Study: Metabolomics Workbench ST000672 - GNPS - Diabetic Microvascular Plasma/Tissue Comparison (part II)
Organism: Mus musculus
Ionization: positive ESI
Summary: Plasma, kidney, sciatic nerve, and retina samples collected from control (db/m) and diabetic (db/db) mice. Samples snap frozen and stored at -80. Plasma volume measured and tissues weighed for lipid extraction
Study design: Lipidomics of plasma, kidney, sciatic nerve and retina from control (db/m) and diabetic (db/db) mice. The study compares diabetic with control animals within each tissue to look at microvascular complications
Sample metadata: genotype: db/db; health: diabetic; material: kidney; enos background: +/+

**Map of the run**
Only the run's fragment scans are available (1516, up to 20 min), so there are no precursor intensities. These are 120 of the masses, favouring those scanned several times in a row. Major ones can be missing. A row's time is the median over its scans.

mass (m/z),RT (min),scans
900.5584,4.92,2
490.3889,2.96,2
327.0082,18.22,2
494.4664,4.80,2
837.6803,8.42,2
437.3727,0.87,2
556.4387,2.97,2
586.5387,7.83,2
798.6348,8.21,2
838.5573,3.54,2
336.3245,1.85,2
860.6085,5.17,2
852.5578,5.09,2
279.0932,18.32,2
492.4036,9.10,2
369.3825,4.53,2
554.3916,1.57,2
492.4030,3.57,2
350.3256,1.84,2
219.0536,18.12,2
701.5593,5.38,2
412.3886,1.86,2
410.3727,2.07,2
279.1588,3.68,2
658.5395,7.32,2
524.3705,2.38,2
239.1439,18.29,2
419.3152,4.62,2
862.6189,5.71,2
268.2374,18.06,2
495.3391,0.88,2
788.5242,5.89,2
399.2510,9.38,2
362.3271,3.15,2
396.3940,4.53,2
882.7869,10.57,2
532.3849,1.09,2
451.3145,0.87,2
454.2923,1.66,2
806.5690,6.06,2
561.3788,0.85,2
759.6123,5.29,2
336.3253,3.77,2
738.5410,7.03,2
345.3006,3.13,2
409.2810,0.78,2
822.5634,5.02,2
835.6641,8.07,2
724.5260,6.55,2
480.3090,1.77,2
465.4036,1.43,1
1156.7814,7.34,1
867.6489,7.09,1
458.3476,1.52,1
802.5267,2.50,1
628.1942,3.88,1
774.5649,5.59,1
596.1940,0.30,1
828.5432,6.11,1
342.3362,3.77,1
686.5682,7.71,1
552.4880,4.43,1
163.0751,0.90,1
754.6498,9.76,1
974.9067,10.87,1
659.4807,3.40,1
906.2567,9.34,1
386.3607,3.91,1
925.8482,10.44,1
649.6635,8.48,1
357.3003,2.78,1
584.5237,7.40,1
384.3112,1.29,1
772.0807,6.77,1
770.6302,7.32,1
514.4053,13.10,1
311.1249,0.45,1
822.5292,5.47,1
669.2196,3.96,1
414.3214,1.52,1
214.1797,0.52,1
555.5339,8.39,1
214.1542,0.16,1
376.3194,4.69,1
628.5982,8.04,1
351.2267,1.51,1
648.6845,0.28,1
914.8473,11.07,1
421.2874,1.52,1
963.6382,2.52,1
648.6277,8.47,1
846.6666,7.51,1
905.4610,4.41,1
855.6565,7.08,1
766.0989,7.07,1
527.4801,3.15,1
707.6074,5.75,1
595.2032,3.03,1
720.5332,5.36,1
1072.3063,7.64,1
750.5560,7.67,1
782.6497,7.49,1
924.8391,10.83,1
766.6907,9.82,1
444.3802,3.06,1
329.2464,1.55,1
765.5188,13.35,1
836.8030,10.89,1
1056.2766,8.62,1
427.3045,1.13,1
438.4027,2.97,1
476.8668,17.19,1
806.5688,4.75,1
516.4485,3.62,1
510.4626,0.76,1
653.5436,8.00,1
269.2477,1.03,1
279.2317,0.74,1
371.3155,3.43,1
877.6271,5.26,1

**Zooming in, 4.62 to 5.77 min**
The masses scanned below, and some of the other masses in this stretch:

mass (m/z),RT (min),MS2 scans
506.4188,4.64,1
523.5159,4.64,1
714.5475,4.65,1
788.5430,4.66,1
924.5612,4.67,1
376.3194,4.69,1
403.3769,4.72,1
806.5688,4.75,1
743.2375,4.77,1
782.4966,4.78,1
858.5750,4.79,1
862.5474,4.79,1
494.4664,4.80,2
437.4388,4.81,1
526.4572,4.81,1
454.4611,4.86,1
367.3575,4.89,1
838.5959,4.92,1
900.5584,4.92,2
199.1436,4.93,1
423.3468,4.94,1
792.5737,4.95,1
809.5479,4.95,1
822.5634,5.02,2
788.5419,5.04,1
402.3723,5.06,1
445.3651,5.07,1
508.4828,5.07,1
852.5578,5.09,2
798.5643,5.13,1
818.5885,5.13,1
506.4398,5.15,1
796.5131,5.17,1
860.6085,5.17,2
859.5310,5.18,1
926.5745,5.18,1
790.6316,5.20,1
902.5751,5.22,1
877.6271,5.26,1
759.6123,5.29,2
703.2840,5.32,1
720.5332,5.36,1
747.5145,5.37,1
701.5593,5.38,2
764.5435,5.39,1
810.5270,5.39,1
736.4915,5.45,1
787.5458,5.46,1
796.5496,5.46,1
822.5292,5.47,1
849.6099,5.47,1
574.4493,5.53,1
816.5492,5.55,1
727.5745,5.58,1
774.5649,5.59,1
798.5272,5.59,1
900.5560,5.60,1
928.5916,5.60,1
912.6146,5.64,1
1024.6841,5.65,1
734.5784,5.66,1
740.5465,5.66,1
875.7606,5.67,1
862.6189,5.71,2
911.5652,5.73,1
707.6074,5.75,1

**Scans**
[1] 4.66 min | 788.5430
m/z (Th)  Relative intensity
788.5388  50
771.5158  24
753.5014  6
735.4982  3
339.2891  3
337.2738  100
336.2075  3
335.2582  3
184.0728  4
[M+NH4]+ of C42H75O10P. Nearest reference: BMP 18:2_18:2; the fit is partial. Double-bond positions are not determined. Compound class: bis(monoacylglycero)phosphate (or its isomer PG).
Assigned peaks:
- m/z 788.5388 C42H79NO10P+ (precursor)
- m/z 735.4982 C42H72O8P+ loss of 2 H2O + NH3
- m/z 339.2891 C21H39O3+
- m/z 337.2738 C21H37O3+
- m/z 335.2582 C21H35O3+
- m/z 184.0728 C5H15NO4P+

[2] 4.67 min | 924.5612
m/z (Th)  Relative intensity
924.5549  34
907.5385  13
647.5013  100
[M+NH4]+ of PI 40:8, C49H79O13P (rule-based lipid annotation).
Assigned peaks:
- m/z 924.5549 C49H83NO13P+ (precursor)
- m/z 907.5385 C49H80O13P+ loss of NH3

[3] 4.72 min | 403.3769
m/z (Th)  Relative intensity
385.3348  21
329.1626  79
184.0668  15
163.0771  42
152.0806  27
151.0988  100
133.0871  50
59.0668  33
Ion formula probably C24H51O4+.

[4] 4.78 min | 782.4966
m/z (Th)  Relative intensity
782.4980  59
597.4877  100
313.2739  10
Ion formula probably C42H73NO10P+.

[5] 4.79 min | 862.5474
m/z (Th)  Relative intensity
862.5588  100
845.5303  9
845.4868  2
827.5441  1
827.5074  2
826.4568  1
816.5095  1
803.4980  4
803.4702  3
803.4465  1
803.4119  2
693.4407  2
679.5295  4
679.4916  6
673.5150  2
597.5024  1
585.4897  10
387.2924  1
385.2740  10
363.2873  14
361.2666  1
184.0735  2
Precursor ion composition C44H81NO13P+; no structure assigned.
Assigned peaks:
- m/z 827.5074 C44H76O12P+ loss of H2O + NH3
- m/z 803.4980 C41H74NO12P+•
- m/z 803.4702 C41H72O13P+ loss of C3H9N
- m/z 679.5295 C37H76O8P+
- m/z 585.4897 C38H65O4+
- m/z 184.0735 C5H15NO4P+

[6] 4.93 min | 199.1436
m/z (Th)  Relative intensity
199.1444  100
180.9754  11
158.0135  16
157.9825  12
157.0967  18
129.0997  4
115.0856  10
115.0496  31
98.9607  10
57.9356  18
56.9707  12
Neutral losses: C3H6 to 157.0967. Low-mass fragments fit 115.0496 C4H7N2O2+. Formula: undetermined. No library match.

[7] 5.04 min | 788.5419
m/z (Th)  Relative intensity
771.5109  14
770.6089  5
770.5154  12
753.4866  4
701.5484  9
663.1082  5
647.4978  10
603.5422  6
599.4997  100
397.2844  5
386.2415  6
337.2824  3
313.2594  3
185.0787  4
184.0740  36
Ion formula probably C42H79NO10P+. (p = 0.82).
Assigned peaks:
- m/z 770.5154 C42H75O10P+•
- m/z 701.5484 C40H78O7P+ loss of C2HNO3
- m/z 184.0740 C5H15NO4P+

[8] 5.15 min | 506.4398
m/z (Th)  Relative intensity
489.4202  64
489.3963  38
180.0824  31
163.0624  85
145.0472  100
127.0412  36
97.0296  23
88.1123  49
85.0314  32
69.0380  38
Low-mass fragments fit 97.0296 C5H5O2+, 88.1123 C5H14N+. Formula: undetermined. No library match.

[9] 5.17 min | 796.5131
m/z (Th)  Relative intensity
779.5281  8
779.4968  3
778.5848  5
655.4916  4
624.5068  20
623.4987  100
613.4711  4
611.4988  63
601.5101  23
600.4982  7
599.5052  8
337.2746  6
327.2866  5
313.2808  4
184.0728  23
Probably PS 37:5, C43H74NO10P, as [M+H]+. (p = 0.87).
Assigned peaks:
- m/z 600.4982 C38H66NO4+
- m/z 599.5052 C39H67O4+
- m/z 337.2746 C21H37O3+
- m/z 184.0728 C5H15NO4P+

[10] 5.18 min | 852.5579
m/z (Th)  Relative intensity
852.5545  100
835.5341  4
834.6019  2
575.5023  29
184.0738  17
Precursor ion composition C43H83NO13P+; no structure assigned.
Assigned peaks:
- m/z 852.5545 C43H83NO13P+ (precursor)
- m/z 835.5341 C43H80O13P+ loss of NH3
- m/z 575.5023 C37H67O4+
- m/z 184.0738 C5H15NO4P+

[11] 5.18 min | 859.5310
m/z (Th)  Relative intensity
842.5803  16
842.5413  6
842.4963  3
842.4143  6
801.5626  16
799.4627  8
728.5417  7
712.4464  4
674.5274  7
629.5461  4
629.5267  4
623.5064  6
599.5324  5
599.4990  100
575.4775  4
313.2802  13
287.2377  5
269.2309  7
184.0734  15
C45H80O13P+; most likely C45H79O13P as [M+H]+. No structure assigned. (p = 0.91). Likely class: Glycerophospholipids.
Assigned peaks:
- m/z 629.5267 C37H74O5P+
- m/z 287.2377 C20H31O+

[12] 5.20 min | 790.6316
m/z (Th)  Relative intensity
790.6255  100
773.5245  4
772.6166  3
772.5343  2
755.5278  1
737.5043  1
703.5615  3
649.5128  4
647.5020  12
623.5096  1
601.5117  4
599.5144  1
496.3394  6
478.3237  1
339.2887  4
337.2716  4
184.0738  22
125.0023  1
Lipid: PC 36:0 (C44H88NO8P, [M+H]+).
Assigned peaks:
- m/z 790.6255 C44H89NO8P+ (precursor)
- m/z 703.5615 C40H80O7P+ loss of C4H9NO
- m/z 647.5020 C36H72O7P+
- m/z 496.3394 C24H51NO7P+
- m/z 339.2887 C21H39O3+
- m/z 184.0738 C5H15NO4P+

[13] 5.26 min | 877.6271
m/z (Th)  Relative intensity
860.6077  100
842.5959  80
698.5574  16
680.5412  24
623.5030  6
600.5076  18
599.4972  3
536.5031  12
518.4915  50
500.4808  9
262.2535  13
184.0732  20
Neutral losses: NH3 to 860.6077, H2O + NH3 to 842.5959. Formula: undetermined. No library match.

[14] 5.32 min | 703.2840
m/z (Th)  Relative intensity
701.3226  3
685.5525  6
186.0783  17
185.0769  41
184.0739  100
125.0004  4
Tentative formulas, best first: C36H42F3N2O9+, score 0.81. If right, neutral C36H41F3N2O9, [M+H]+. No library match.

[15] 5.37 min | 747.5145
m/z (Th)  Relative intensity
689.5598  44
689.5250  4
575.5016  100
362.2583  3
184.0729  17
C40H76O10P+; most likely C40H75O10P as [M+H]+. No structure assigned. (p = 0.94). Likely class: Glycerophospholipids.
Assigned peaks:
- m/z 575.5016 C37H67O4+

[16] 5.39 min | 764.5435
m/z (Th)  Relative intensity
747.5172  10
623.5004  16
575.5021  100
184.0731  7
Elutes with scan 15, and together they fit one molecule, C40H75O10P, as [M+H]+ there and [M+NH4]+ here. Fragments are those of a phosphatidylglycerol (or its isomer BMP). Mass fits PG 34:2, C40H75O10P, as [M+NH4]+.
Assigned peaks:
- m/z 747.5172 C40H76O10P+ loss of NH3
- m/z 623.5004 C34H72O7P+
- m/z 575.5021 C37H67O4+

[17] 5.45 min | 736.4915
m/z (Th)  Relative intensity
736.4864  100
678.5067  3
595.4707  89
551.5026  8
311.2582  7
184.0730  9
Precursor ion composition C41H71NO8P+; no structure assigned.
Assigned peaks:
- m/z 736.4864 C41H71NO8P+ (precursor)
- m/z 551.5026 C35H67O4+
- m/z 311.2582 C19H35O3+
- m/z 184.0730 C5H15NO4P+

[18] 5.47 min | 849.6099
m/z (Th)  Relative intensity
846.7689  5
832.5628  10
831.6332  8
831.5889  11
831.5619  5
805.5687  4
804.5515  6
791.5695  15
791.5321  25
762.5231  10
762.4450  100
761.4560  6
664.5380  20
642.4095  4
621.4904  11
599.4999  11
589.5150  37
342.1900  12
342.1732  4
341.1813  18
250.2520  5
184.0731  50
Ion formula probably C48H86N2O8P+.

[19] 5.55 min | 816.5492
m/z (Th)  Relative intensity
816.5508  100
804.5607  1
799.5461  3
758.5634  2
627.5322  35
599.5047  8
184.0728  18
Ion formula probably C45H80NNaO8P+. This ion alone may not settle the call. (p = 0.70).
Assigned peaks:
- m/z 816.5508 C45H80NNaO8P+ (precursor)
- m/z 627.5322 C39H72NaO4+

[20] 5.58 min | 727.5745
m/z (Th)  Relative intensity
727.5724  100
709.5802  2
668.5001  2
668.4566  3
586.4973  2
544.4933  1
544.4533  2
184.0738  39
C41H80N2O6P+; most likely C41H79N2O6P as [M+H]+. No structure assigned. (p = 0.98).
Assigned peaks:
- m/z 727.5724 C41H80N2O6P+ (precursor)
- m/z 668.5001 C38H71NO6P+ loss of C3H9N
- m/z 586.4973 C34H69NO4P+
- m/z 544.4533 C31H63NO4P+
- m/z 184.0738 C5H15NO4P+

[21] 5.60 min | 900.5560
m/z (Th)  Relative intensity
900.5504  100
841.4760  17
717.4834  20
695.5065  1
Tentatively the lipid PC 44:12 (C52H80NO8P, [M+Na]+). This ion alone may not settle the call. (p = 0.56).
Assigned peaks:
- m/z 900.5504 C52H80NNaO8P+ (precursor)
- m/z 841.4760 C49H71NaO8P+ loss of C3H9N

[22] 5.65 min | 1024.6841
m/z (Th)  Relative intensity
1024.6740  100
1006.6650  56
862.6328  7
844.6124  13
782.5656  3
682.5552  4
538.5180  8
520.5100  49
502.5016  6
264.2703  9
C52H98NO18+; most likely C52H97NO18 as [M+H]+. No structure assigned. (p = 0.99). Likely class: Sphingolipids.
Assigned peaks:
- m/z 1024.6740 C52H98NO18+ (precursor)
- m/z 1006.6650 C52H96NO17+ loss of H2O
- m/z 782.5656 C40H80NO13+
- m/z 502.5016 C34H64NO+
- m/z 264.2703 C18H34N+
Structure candidates for C52H97NO18 [M+H]+, most likely first:
- CCCCCCCCCCCCCC=CC(O)C(COC1OC(CO)C(OC2OC(CO)C(OC3OC(CO)C(O)C(O)C3O)C(O)C2O)C(O)C1O)NC(=O)CCCCCCCCCCCCCCC: 0.27
- iGb3Cer d18:1/16:0, CCCCCCCCCCCCCC=CC(O)C(COC1OC(CO)C(OC2OC(CO)C(O)C(OC3OC(CO)C(O)C(O)C3O)C2O)C(O)C1O)NC(=O)CCCCCCCCCCCCCCC: 0.07
- CCCCCCCCCCCCCC=CC(O)C(COC1OC(COC2OC(COC3OC(CO)C(O)C(O)C3O)C(O)C(O)C2O)C(O)C(O)C1O)NC(=O)CCCCCCCCCCCCCCC: 0.04
- none of these: 0.62

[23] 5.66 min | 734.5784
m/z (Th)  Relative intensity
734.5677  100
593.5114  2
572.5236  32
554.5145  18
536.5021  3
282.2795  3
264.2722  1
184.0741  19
[M+H]+ of C40H79NO10. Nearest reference: HexCer 34:0;O4; the fit is partial. Class: hexosylceramide.
Assigned peaks:
- m/z 572.5236 C34H70NO5+
- m/z 554.5145 C34H68NO4+
- m/z 536.5021 C34H66NO3+
- m/z 282.2795 C18H36NO+

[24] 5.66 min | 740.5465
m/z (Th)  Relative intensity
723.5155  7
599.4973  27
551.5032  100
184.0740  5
Fragments are those of a phosphatidylglycerol (or its isomer BMP). Mass fits PG 32:0, C38H75O10P, as [M+NH4]+.
Assigned peaks:
- m/z 723.5155 C38H76O10P+ loss of NH3
- m/z 551.5032 C35H67O4+

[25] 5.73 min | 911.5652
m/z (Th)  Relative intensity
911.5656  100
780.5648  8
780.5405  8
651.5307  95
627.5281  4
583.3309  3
Probably PI 40:6, C49H83O13P, as [M+H]+. A better scan would help confirm this. (p = 0.71)

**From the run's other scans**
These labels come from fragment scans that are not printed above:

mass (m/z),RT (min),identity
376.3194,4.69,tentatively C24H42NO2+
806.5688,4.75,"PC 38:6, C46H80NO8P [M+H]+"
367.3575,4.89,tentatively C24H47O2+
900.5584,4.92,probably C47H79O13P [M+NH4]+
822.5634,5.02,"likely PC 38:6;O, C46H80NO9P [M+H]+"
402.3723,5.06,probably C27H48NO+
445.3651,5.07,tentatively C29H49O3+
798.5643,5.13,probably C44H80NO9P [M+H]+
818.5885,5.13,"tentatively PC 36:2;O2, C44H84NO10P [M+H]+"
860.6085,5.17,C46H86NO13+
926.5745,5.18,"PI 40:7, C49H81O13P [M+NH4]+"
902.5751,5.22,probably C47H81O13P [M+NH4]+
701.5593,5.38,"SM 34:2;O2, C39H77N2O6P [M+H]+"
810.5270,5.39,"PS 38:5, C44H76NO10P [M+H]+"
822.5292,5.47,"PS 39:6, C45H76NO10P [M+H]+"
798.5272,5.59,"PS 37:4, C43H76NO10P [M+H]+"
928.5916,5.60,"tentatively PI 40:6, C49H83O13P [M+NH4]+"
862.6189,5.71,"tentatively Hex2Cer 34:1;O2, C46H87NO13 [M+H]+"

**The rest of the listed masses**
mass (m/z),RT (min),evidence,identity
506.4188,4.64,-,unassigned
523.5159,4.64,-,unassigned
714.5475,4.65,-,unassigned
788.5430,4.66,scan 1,"tentatively BMP 18:2_18:2 or an isomer, C42H75O10P [M+NH4]+"
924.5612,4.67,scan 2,"PI 40:8, C49H79O13P [M+NH4]+"
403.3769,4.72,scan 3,tentatively C24H51O4+
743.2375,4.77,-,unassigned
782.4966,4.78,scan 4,tentatively C42H73NO10P+
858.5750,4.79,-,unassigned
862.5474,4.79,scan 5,C44H81NO13P+
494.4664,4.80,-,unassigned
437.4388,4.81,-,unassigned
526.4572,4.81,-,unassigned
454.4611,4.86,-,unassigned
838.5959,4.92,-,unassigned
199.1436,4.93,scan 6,unassigned
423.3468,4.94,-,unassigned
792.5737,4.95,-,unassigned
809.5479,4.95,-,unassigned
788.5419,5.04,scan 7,tentatively C42H79NO10P+
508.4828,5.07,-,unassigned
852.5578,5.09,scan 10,C43H83NO13P+
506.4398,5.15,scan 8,unassigned
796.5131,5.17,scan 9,"likely PS 37:5, C43H74NO10P [M+H]+"
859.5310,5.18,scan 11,probably C45H79O13P [M+H]+
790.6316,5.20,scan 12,"PC 36:0, C44H88NO8P [M+H]+"
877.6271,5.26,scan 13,unassigned
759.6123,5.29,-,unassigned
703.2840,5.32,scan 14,unassigned
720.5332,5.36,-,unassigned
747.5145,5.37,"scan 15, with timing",probably [M+H]+ of the molecule that gives 764.5435 (PG 34:2 or its isomer BMP)
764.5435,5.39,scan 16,"PG 34:2 or its isomer BMP, C40H75O10P [M+NH4]+"
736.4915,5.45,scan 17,C41H71NO8P+
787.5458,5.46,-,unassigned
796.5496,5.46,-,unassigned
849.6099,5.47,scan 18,tentatively C48H86N2O8P+
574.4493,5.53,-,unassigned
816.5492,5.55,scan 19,tentatively C45H80NNaO8P+
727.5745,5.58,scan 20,probably C41H79N2O6P [M+H]+
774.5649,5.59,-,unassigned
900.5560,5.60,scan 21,"tentatively PC 44:12, C52H80NO8P [M+Na]+"
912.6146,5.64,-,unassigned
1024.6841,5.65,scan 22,probably C52H97NO18 [M+H]+
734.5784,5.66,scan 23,"tentatively HexCer 34:0;O4 or an isomer, C40H79NO10 [M+H]+"
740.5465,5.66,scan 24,"PG 32:0 or its isomer BMP, C38H75O10P [M+NH4]+"
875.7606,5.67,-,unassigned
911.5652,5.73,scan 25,"likely PI 40:6, C49H83O13P [M+H]+"
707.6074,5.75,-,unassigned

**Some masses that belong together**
- At 5.39 min, 2 masses probably come from one molecule, PG 34:2 or its isomer BMP (C40H75O10P): 764.5435 [M+NH4]+ and 747.5145 [M+H]+.